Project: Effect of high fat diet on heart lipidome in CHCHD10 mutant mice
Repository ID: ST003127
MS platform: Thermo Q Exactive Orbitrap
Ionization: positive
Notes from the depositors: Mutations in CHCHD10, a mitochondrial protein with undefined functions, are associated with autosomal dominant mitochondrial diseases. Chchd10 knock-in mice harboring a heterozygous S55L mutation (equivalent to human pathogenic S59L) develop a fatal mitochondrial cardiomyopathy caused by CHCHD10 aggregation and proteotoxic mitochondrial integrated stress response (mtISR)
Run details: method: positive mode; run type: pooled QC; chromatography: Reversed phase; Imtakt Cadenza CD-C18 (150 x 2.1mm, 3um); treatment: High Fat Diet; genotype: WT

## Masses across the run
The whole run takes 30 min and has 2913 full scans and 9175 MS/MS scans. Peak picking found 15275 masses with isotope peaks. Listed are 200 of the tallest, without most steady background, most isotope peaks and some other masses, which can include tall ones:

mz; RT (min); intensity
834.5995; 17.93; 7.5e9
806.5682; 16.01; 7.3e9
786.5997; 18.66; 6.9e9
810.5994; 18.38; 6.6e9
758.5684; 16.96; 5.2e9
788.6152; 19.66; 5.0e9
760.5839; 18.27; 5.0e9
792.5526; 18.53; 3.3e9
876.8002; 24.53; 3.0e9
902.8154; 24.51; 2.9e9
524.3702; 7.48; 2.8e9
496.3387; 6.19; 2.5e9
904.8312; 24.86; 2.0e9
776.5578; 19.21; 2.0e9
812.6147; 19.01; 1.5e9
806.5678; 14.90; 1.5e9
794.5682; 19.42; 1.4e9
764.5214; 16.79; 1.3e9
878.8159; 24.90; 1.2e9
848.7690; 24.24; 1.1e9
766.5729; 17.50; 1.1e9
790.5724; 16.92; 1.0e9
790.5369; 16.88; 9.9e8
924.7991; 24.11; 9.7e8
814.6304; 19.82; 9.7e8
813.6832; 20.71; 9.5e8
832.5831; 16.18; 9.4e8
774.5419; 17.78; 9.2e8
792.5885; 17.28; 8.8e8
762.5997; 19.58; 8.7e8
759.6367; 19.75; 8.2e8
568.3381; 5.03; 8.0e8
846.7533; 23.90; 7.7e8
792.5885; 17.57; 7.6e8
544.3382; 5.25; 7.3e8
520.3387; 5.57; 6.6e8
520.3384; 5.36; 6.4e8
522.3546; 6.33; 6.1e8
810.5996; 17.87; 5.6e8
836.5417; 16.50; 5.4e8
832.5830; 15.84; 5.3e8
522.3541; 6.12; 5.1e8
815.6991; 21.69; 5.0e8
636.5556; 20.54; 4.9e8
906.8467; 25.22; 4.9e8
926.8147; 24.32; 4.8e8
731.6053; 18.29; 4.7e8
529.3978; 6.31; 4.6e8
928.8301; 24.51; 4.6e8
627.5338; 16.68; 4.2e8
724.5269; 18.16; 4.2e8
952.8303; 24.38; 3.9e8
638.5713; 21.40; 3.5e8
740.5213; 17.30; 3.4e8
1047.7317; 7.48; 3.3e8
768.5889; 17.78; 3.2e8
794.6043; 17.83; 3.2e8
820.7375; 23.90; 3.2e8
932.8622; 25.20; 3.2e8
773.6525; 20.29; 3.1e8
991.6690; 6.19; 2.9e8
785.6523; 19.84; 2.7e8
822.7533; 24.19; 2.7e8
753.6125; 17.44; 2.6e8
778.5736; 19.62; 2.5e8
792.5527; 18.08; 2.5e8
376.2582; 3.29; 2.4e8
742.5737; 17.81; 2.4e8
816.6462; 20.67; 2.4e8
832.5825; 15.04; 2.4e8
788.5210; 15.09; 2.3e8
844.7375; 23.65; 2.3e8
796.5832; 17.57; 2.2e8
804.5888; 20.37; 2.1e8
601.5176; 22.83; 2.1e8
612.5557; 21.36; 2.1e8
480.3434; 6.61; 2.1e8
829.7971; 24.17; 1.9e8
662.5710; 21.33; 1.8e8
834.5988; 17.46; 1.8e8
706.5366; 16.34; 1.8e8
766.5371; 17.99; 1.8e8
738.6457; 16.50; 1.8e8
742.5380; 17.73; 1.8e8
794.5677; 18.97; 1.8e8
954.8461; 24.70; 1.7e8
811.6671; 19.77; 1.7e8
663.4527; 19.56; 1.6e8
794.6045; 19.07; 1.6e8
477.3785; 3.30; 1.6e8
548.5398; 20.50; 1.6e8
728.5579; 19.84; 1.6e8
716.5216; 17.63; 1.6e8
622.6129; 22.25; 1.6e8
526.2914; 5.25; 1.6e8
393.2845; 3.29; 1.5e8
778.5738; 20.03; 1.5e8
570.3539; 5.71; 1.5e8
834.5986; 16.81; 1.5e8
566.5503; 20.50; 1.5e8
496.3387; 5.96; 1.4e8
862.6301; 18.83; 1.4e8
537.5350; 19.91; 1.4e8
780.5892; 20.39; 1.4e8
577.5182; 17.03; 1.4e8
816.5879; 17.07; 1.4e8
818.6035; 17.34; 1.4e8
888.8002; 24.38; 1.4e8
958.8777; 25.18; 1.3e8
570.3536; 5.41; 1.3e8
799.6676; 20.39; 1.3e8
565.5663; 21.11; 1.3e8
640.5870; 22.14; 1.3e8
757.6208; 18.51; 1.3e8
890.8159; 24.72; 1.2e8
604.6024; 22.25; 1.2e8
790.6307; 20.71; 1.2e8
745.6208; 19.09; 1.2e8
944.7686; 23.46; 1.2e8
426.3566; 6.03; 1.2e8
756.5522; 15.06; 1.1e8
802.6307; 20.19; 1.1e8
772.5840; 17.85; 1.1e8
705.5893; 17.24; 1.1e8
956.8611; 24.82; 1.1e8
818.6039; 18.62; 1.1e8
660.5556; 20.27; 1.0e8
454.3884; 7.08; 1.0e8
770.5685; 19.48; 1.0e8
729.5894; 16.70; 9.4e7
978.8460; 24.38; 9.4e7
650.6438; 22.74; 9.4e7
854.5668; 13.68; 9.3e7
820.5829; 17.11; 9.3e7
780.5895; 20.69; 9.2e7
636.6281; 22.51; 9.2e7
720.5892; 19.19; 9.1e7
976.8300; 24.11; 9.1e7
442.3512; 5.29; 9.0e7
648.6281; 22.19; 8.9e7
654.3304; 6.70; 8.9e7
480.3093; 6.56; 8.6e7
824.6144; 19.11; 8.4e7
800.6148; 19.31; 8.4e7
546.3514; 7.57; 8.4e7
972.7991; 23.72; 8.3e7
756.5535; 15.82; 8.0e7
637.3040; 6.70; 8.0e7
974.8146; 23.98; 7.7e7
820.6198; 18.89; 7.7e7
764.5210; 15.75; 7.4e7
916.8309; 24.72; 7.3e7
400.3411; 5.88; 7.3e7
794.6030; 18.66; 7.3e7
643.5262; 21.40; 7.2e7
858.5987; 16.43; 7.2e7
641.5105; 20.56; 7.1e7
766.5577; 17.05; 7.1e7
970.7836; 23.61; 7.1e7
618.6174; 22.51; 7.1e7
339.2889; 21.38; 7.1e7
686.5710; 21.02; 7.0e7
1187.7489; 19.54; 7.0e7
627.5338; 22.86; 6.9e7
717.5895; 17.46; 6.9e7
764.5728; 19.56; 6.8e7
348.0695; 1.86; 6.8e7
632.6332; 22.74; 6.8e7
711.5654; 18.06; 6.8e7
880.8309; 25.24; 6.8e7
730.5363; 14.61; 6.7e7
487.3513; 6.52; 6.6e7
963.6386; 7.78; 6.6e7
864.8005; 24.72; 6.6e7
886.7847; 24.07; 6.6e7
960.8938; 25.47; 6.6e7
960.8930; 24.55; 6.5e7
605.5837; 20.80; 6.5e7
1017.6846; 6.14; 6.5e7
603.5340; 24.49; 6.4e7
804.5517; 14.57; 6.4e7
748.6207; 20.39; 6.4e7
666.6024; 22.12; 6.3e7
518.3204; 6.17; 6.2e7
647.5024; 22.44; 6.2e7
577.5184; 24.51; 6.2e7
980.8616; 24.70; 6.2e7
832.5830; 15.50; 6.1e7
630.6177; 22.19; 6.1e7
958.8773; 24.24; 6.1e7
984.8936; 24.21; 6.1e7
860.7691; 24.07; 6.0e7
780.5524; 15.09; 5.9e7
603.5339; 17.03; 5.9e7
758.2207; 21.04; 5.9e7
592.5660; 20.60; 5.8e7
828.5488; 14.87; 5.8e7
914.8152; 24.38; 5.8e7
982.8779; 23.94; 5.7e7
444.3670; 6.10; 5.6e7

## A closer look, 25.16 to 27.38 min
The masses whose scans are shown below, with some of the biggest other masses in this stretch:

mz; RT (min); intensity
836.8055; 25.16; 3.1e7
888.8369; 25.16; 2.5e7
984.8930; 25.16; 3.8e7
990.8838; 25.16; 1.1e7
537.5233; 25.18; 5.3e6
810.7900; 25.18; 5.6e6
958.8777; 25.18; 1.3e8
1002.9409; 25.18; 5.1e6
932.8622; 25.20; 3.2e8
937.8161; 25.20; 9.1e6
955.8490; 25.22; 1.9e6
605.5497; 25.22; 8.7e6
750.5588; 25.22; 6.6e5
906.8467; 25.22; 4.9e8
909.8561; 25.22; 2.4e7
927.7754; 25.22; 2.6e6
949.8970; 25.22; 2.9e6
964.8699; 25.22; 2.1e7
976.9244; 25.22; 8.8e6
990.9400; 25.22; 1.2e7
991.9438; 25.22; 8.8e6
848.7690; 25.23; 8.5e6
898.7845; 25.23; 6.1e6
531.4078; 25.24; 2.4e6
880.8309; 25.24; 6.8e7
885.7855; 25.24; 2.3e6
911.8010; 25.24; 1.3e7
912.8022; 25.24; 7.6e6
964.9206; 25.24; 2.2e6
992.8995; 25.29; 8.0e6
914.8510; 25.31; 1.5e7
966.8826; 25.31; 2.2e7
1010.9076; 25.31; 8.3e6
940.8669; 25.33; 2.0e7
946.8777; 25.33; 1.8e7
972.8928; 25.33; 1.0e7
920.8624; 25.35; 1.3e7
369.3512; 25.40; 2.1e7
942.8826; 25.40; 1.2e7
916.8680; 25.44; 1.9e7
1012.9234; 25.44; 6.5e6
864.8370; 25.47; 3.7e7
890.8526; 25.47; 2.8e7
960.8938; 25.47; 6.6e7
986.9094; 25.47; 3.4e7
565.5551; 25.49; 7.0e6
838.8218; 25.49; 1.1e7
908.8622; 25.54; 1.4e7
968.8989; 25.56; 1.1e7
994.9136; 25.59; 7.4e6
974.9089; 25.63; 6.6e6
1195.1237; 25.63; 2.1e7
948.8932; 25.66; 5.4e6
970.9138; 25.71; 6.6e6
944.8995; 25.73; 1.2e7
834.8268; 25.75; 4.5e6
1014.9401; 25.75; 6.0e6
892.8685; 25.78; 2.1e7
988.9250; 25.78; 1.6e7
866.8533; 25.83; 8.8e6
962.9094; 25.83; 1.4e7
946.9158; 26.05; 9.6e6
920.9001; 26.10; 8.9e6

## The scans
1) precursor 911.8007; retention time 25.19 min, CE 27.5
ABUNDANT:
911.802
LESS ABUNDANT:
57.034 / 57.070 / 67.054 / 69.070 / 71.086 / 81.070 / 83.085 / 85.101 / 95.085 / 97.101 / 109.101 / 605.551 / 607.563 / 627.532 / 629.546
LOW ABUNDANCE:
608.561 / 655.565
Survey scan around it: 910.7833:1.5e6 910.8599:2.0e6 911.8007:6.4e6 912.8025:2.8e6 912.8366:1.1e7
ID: Ion formula probably C57H108NaO6+.
Peaks:
- 911.802: C57H108NaO6+ precursor
- 655.565: C41H76NaO4+
- 629.546: C39H74NaO4+
- 627.532: C39H72NaO4+
- 607.563: C37H76NaO4+
- 605.551: C39H73O4+
- 109.101: C8H13+
- 97.101: C7H13+
- 95.085: C7H11+
- 85.101: C6H13+
- 83.085: C6H11+
- 81.070: C6H9+
- 71.086: C5H11+
- 69.070: C5H9+
- 67.054: C5H7+
- 57.070: C4H9+
- 57.034: C3H5O+

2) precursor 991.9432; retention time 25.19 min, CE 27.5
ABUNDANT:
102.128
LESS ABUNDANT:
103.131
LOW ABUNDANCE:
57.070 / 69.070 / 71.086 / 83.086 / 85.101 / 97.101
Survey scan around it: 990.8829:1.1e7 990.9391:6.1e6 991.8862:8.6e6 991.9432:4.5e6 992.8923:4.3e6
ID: Ion formula probably C63H124NO6+. The selected precursor is its M+1 isotope peak. Estimated probability 0.82. The spectrum may be mixed.

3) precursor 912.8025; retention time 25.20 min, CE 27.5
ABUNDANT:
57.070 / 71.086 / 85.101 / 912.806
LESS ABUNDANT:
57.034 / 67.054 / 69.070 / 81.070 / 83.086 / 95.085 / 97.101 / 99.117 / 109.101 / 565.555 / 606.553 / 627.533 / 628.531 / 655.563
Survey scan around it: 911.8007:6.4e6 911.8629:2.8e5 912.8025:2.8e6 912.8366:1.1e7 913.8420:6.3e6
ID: Fragments with one fitting formula: 109.101 C8H13+, 99.117 C7H15+, 97.101 C7H13+, 95.085 C7H11+, 85.101 C6H13+, 83.086 C6H11+, 81.070 C6H9+, 71.086 C5H11+, 69.070 C5H9+, 67.054 C5H7+, 57.070 C4H9+, 57.034 C3H5O+. Formula: undetermined. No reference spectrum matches. The spectrum may be mixed.

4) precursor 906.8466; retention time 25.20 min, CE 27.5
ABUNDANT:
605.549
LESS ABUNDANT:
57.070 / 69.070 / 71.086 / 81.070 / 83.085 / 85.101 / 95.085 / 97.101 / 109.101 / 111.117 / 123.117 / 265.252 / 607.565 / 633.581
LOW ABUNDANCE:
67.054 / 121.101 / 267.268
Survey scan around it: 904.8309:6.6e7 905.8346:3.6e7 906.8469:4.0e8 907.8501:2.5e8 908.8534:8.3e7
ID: Comes out with scan 1, and together they fit one molecule, C57H108O6, as [M+Na]+ there and [M+NH4]+ here. Level 3: TG 54:1 | C57H108O6 | [M+NH4]+. Only the total of carbons and double bonds is known.
Peaks:
- 633.581: C41H77O4+
- 607.565: C39H75O4+
- 605.549: C39H73O4+
- 267.268: C18H35O+
- 265.252: C18H33O+
- 123.117: C9H15+
- 121.101: C9H13+
- 111.117: C8H15+
- 109.101: C8H13+
- 97.101: C7H13+
- 95.085: C7H11+
- 85.101: C6H13+
- 83.085: C6H11+
- 81.070: C6H9+
- 71.086: C5H11+
- 69.070: C5H9+
- 67.054: C5H7+
- 57.070: C4H9+

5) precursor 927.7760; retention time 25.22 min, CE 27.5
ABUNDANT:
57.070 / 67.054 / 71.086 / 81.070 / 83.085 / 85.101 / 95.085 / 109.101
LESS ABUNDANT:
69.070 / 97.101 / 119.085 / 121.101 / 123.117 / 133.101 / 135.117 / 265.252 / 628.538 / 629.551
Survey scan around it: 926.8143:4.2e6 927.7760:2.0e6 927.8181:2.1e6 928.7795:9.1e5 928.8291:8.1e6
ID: Comes out with scan 4, and together they fit one molecule, C57H108O6, as [M+NH4]+ there and [M+K]+ here. That would make the ion C57H108KO6+.
Peaks:
- 629.551: C41H73O4+
- 265.252: C18H33O+
- 135.117: C10H15+
- 133.101: C10H13+
- 123.117: C9H15+
- 121.101: C9H13+
- 119.085: C9H11+
- 109.101: C8H13+
- 97.101: C7H13+
- 95.085: C7H11+
- 85.101: C6H13+
- 83.085: C6H11+
- 81.070: C6H9+
- 71.086: C5H11+
- 69.070: C5H9+
- 67.054: C5H7+
- 57.070: C4H9+

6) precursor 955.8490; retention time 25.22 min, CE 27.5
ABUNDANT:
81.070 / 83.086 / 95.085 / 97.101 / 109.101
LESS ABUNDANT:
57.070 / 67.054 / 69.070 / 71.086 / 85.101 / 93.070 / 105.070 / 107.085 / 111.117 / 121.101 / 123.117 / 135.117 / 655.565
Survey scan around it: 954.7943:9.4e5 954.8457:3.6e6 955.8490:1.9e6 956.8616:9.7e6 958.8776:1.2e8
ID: Ion formula probably C61H112NO6+.

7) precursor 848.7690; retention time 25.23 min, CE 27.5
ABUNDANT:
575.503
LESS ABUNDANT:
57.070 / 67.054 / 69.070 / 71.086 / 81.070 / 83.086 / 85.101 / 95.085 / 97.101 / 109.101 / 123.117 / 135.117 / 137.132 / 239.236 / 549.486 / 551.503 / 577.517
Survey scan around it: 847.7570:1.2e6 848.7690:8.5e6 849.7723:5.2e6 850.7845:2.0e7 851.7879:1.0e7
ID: Level 3: TG 50:2 | C53H98O6 | [M+NH4]+.
Peaks:
- 577.517: C37H69O4+
- 575.503: C37H67O4+
- 551.503: C35H67O4+
- 549.486: C35H65O4+
- 239.236: C16H31O+
- 137.132: C10H17+
- 135.117: C10H15+
- 123.117: C9H15+
- 109.101: C8H13+
- 97.101: C7H13+
- 95.085: C7H11+
- 85.101: C6H13+
- 83.086: C6H11+
- 81.070: C6H9+
- 71.086: C5H11+
- 69.070: C5H9+
- 67.054: C5H7+
- 57.070: C4H9+

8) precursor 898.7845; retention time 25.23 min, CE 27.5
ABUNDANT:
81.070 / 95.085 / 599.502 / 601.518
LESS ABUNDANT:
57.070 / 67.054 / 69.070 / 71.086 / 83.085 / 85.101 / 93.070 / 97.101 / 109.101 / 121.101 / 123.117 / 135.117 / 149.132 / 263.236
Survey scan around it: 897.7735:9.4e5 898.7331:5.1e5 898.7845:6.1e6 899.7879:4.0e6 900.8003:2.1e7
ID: C57H104NO6+; most likely C57H100O6 as [M+NH4]+. No structure assigned. Estimated probability 0.95.
Peaks:
- 601.518: C39H69O4+
- 599.502: C39H67O4+
- 263.236: C18H31O+
- 149.132: C11H17+
- 135.117: C10H15+
- 123.117: C9H15+
- 121.101: C9H13+
- 109.101: C8H13+
- 97.101: C7H13+
- 95.085: C7H11+
- 93.070: C7H9+
- 85.101: C6H13+
- 83.085: C6H11+
- 81.070: C6H9+
- 71.086: C5H11+
- 69.070: C5H9+
- 67.054: C5H7+
- 57.070: C4H9+

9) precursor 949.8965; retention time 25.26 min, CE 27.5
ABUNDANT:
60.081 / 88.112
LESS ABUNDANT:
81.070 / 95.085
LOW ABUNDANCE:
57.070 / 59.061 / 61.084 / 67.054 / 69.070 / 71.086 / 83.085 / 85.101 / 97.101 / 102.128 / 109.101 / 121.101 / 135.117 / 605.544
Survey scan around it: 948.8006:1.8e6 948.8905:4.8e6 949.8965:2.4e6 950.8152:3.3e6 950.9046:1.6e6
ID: Ion formula probably C60H118NO6+. The selected precursor is its M+1 isotope peak. Estimated probability 0.79.

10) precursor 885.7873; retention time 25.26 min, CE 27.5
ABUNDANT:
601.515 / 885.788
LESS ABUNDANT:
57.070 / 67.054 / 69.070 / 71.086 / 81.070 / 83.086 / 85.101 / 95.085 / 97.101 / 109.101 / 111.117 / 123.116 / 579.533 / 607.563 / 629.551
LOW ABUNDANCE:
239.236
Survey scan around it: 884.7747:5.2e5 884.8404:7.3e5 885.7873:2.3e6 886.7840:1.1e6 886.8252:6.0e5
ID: C55H106NaO6+; most likely C55H106O6 as [M+Na]+. No structure assigned. Estimated probability 0.91.
Peaks:
- 885.788: C55H106NaO6+ precursor
- 601.515: C37H70NaO4+
- 239.236: C16H31O+
- 123.116: C9H15+
- 111.117: C8H15+
- 109.101: C8H13+
- 97.101: C7H13+
- 95.085: C7H11+
- 85.101: C6H13+
- 83.086: C6H11+
- 81.070: C6H9+
- 71.086: C5H11+
- 69.070: C5H9+
- 67.054: C5H7+
- 57.070: C4H9+

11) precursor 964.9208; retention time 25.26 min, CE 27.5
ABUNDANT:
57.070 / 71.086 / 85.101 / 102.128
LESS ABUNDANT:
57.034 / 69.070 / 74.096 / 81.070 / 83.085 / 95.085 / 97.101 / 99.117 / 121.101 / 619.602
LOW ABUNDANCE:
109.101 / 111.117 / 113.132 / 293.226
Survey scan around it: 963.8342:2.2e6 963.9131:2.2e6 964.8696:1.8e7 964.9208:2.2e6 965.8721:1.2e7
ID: Ion formula probably C61H120NO6+. The selected precursor is its M+2 isotope peak. Estimated probability 0.67. The spectrum may be mixed.

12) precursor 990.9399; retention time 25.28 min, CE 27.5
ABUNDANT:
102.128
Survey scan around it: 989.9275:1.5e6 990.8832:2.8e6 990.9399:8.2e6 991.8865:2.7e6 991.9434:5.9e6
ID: Ion formula probably C63H124NO6+. Estimated probability 0.83.

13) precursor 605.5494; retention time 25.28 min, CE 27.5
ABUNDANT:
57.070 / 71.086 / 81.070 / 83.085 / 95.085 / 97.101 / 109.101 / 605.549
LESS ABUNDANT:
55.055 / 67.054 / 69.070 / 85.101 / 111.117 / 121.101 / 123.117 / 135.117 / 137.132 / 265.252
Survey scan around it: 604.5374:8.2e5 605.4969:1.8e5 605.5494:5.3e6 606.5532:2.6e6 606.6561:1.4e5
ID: The ion is C39H73O4+. Estimated probability 1.00. Likely class: Glycerolipids.
Peaks:
- 605.549: C39H73O4+ precursor
- 265.252: C18H33O+
- 137.132: C10H17+
- 135.117: C10H15+
- 123.117: C9H15+
- 121.101: C9H13+
- 111.117: C8H15+
- 109.101: C8H13+
- 97.101: C7H13+
- 95.085: C7H11+
- 85.101: C6H13+
- 83.085: C6H11+
- 81.070: C6H9+
- 71.086: C5H11+
- 69.070: C5H9+
- 67.054: C5H7+
- 57.070: C4H9+
- 55.055: C4H7+

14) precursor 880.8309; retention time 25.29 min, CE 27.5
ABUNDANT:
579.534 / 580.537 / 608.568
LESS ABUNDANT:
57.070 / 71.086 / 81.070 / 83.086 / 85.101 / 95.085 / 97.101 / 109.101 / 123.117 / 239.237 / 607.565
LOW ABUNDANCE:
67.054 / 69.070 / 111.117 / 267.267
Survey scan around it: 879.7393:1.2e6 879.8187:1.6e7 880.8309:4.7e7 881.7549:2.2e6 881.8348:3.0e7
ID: Comes out with scan 10, and the two masses fit one molecule, C55H106O6, as [M+Na]+ there and [M+NH4]+ here. Level 3: TG 52:0 | C55H106O6 | [M+NH4]+.
Peaks:
- 607.565: C39H75O4+
- 579.534: C37H71O4+
- 267.267: C18H35O+
- 239.237: C16H31O+
- 123.117: C9H15+
- 111.117: C8H15+
- 109.101: C8H13+
- 97.101: C7H13+
- 95.085: C7H11+
- 85.101: C6H13+
- 83.086: C6H11+
- 81.070: C6H9+
- 71.086: C5H11+
- 69.070: C5H9+
- 67.054: C5H7+
- 57.070: C4H9+

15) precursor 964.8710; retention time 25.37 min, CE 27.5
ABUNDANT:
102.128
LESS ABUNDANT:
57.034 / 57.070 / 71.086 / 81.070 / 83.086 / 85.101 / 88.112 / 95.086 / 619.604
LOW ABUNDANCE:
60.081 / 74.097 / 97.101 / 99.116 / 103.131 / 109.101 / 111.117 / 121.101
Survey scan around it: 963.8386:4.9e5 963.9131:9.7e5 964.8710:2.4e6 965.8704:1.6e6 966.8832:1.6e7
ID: The ion is C63H114NO5+. This ion alone may not settle the call. Estimated probability 0.91.
Peaks:
- 121.101: C9H13+
- 111.117: C8H15+
- 109.101: C8H13+
- 102.128: C6H16N+
- 99.116: C7H15+
- 97.101: C7H13+
- 95.086: C7H11+
- 88.112: C5H14N+
- 85.101: C6H13+
- 83.086: C6H11+
- 81.070: C6H9+
- 74.097: C4H12N+
- 71.086: C5H11+
- 60.081: C3H10N+
- 57.070: C4H9+
- 57.034: C3H5O+

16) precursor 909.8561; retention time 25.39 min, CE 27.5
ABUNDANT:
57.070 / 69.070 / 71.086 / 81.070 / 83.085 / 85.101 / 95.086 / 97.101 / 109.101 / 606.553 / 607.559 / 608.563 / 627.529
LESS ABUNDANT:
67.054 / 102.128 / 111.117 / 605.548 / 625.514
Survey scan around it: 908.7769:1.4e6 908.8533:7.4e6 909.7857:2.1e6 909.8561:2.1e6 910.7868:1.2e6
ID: The ion is C56H113N2O6+. This ion alone may not settle the call. Estimated probability 0.97.
Peaks:
- 627.529: C36H71N2O6+
- 608.563: C38H74NO4+
- 605.548: C34H73N2O6+
- 111.117: C8H15+
- 109.101: C8H13+
- 102.128: C6H16N+
- 97.101: C7H13+
- 95.086: C7H11+
- 85.101: C6H13+
- 83.085: C6H11+
- 81.070: C6H9+
- 71.086: C5H11+
- 69.070: C5H9+
- 67.054: C5H7+
- 57.070: C4H9+

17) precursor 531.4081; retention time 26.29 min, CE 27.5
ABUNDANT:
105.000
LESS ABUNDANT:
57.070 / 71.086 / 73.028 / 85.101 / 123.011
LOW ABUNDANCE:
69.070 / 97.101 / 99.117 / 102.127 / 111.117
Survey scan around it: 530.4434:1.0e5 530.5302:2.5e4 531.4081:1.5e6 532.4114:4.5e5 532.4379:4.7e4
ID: Likely CCCCCCCCCCCCOC(=O)CCSCCC(=O)OCCCCCCC(O)CCCCC or a close isomer (C30H58O5S, [M+H]+). Estimated probability 0.86. Likely class: Carboxylic acids and derivatives.
Peaks:
- 123.011: C3H7O3S+
- 111.117: C8H15+
- 105.000: C3H5O2S+
- 99.117: C7H15+
- 97.101: C7H13+
- 85.101: C6H13+
- 73.028: C3H5O2+
- 71.086: C5H11+
- 69.070: C5H9+
- 57.070: C4H9+

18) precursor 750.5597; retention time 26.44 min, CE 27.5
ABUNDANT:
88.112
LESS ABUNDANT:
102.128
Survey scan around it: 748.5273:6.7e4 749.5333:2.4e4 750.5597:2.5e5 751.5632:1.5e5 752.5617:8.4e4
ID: Fragments with one fitting formula: 102.128 C6H16N+, 88.112 C5H14N+. Candidate ion formulas, none certain: C54H72NO+ 0.31. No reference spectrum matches.

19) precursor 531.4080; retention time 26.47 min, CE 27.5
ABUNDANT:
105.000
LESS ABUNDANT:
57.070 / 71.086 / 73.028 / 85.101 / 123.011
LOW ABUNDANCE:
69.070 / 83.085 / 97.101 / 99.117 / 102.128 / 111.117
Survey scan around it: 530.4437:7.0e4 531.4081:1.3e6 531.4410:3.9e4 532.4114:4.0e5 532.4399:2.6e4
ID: Likely CCCCCCCCCCCCOC(=O)CCSCCC(=O)OCCCCCCC(O)CCCCC or a close isomer (C30H58O5S, [M+H]+). Estimated probability 0.86. Likely class: Carboxylic acids and derivatives.
Peaks:
- 123.011: C3H7O3S+
- 111.117: C8H15+
- 105.000: C3H5O2S+
- 99.117: C7H15+
- 97.101: C7H13+
- 85.101: C6H13+
- 83.085: C6H11+
- 73.028: C3H5O2+
- 71.086: C5H11+
- 69.070: C5H9+
- 57.070: C4H9+

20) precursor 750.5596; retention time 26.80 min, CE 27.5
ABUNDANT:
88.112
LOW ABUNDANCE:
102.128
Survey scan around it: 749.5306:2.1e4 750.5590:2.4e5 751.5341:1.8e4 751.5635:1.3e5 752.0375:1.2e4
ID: Fragments with one fitting formula: 102.128 C6H16N+, 88.112 C5H14N+. Formula: undetermined. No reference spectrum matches.

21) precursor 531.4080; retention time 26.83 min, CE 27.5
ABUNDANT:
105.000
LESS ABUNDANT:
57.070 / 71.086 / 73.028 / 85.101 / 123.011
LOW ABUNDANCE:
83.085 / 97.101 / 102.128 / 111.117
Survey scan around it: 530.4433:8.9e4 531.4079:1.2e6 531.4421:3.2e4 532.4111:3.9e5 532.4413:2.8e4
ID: Likely CCCCCCCCCCCCOC(=O)CCSCCC(=O)OCCCCCCC(O)CCCCC or a close isomer (C30H58O5S, [M+H]+). Estimated probability 0.86.
Peaks:
- 123.011: C3H7O3S+
- 111.117: C8H15+
- 105.000: C3H5O2S+
- 97.101: C7H13+
- 85.101: C6H13+
- 83.085: C6H11+
- 73.028: C3H5O2+
- 71.086: C5H11+
- 57.070: C4H9+

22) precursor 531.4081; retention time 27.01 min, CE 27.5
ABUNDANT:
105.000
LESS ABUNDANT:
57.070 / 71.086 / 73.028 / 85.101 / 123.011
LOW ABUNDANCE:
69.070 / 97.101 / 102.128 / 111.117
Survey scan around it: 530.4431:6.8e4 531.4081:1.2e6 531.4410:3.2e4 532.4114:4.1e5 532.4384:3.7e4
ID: Likely CCCCCCCCCCCCOC(=O)CCSCCC(=O)OCCCCCCC(O)CCCCC or a close isomer (C30H58O5S, [M+H]+). Estimated probability 0.86.
Peaks:
- 123.011: C3H7O3S+
- 111.117: C8H15+
- 105.000: C3H5O2S+
- 97.101: C7H13+
- 85.101: C6H13+
- 73.028: C3H5O2+
- 71.086: C5H11+
- 69.070: C5H9+
- 57.070: C4H9+

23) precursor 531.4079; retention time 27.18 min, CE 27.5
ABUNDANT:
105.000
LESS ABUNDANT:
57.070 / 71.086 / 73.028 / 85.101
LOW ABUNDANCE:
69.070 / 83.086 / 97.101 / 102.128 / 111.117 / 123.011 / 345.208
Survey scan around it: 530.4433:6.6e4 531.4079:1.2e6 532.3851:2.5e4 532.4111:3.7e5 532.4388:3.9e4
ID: Likely CCCCCCCCCCCCOC(=O)CCSCCC(=O)OCCCCCCC(O)CCCCC or a close isomer (C30H58O5S, [M+H]+). Estimated probability 0.86.
Peaks:
- 345.208: C18H33O4S+
- 123.011: C3H7O3S+
- 111.117: C8H15+
- 105.000: C3H5O2S+
- 97.101: C7H13+
- 85.101: C6H13+
- 83.086: C6H11+
- 73.028: C3H5O2+
- 71.086: C5H11+
- 69.070: C5H9+
- 57.070: C4H9+

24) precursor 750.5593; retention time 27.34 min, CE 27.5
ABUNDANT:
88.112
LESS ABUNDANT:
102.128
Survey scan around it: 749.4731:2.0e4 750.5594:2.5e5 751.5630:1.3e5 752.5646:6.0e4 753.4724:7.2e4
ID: Fragments with one fitting formula: 102.128 C6H16N+, 88.112 C5H14N+. Formula: undetermined. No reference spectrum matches.

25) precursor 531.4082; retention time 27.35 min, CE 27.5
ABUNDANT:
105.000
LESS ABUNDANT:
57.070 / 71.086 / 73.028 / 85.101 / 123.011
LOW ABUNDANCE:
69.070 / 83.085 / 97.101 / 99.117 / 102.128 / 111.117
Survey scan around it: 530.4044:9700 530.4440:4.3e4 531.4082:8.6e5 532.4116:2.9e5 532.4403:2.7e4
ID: Likely CCCCCCCCCCCCOC(=O)CCSCCC(=O)OCCCCCCC(O)CCCCC or a close isomer (C30H58O5S, [M+H]+). Estimated probability 0.86. Likely class: Carboxylic acids and derivatives.
Peaks:
- 123.011: C3H7O3S+
- 111.117: C8H15+
- 105.000: C3H5O2S+
- 99.117: C7H15+
- 97.101: C7H13+
- 85.101: C6H13+
- 83.085: C6H11+
- 73.028: C3H5O2+
- 71.086: C5H11+
- 69.070: C5H9+
- 57.070: C4H9+

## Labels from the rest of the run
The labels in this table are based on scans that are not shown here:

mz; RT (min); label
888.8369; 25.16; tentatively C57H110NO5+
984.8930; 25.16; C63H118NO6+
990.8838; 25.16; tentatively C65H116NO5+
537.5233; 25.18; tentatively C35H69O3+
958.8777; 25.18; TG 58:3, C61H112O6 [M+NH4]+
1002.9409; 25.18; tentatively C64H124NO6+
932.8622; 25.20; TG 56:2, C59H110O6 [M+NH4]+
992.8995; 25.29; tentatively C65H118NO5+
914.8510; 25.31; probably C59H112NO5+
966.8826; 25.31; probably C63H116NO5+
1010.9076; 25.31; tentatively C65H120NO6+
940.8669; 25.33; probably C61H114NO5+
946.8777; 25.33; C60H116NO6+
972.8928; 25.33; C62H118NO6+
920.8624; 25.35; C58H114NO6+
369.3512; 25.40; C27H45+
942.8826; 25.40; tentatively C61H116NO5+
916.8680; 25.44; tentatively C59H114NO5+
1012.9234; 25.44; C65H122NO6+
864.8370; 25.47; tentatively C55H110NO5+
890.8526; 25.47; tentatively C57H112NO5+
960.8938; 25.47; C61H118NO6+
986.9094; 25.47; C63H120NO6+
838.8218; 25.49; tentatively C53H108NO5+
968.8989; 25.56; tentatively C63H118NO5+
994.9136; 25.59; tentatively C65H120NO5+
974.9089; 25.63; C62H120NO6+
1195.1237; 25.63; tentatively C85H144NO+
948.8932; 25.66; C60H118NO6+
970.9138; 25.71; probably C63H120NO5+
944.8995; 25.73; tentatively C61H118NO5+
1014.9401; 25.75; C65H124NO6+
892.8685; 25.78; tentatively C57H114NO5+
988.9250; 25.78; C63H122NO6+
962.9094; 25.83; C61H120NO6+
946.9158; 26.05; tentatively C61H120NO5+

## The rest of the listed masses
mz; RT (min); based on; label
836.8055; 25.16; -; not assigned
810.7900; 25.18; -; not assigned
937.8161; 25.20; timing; probably [M+Na]+ of the molecule that gives 932.8622 (TG 56:2)
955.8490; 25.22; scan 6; perhaps an isotope peak of C61H112NO6+
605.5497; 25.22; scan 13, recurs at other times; C39H73O4+ (perhaps background, or a peak's tail)
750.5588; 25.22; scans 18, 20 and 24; not assigned
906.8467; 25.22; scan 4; TG 54:1, C57H108O6 [M+NH4]+
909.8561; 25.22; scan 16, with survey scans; probably an isotope peak of 906.8467, and not the ion that its scan alone suggests
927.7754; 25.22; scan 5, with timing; probably [M+K]+ of the molecule that gives 906.8467 (TG 54:1)
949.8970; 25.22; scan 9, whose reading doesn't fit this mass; not assigned
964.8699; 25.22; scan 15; probably C63H114NO5+
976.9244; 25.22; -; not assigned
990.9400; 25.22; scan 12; tentatively C63H124NO6+
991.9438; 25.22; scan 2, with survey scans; probably an isotope peak of 990.9400
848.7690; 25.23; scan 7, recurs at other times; TG 50:2, C53H98O6 [M+NH4]+ (perhaps background, or a peak's tail)
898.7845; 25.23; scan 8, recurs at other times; probably C57H100O6 [M+NH4]+ (perhaps background, or a peak's tail)
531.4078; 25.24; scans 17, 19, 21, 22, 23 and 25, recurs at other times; likely CCCCCCCCCCCCOC(=O)CCSCCC(=O)OCCCCCCC(O)CCCCC or an isomer, C30H58O5S [M+H]+, usually a lab contaminant (perhaps background, or a peak's tail)
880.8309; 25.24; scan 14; TG 52:0, C55H106O6 [M+NH4]+
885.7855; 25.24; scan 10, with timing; probably [M+Na]+ of the molecule that gives 880.8309 (TG 52:0)
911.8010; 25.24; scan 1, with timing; probably [M+Na]+ of the molecule that gives 906.8467 (TG 54:1)
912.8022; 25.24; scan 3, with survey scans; probably an isotope peak of 911.8010
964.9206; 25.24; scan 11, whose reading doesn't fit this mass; not assigned
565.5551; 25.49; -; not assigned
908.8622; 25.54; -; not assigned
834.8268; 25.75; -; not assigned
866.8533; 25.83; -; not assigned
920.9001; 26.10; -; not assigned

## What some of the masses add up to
- At 25.20 min, 2 masses probably come from one molecule, TG 56:2 (C59H110O6): 932.8622 [M+NH4]+ and 937.8161 [M+Na]+.
- At 25.22 min, 3 masses probably come from one molecule, TG 54:1 (C57H108O6): 906.8467 [M+NH4]+, 911.8010 [M+Na]+ and 927.7754 [M+K]+.
- At 25.24 min, 2 masses probably come from one molecule, TG 52:0 (C55H106O6): 880.8309 [M+NH4]+ and 885.7855 [M+Na]+.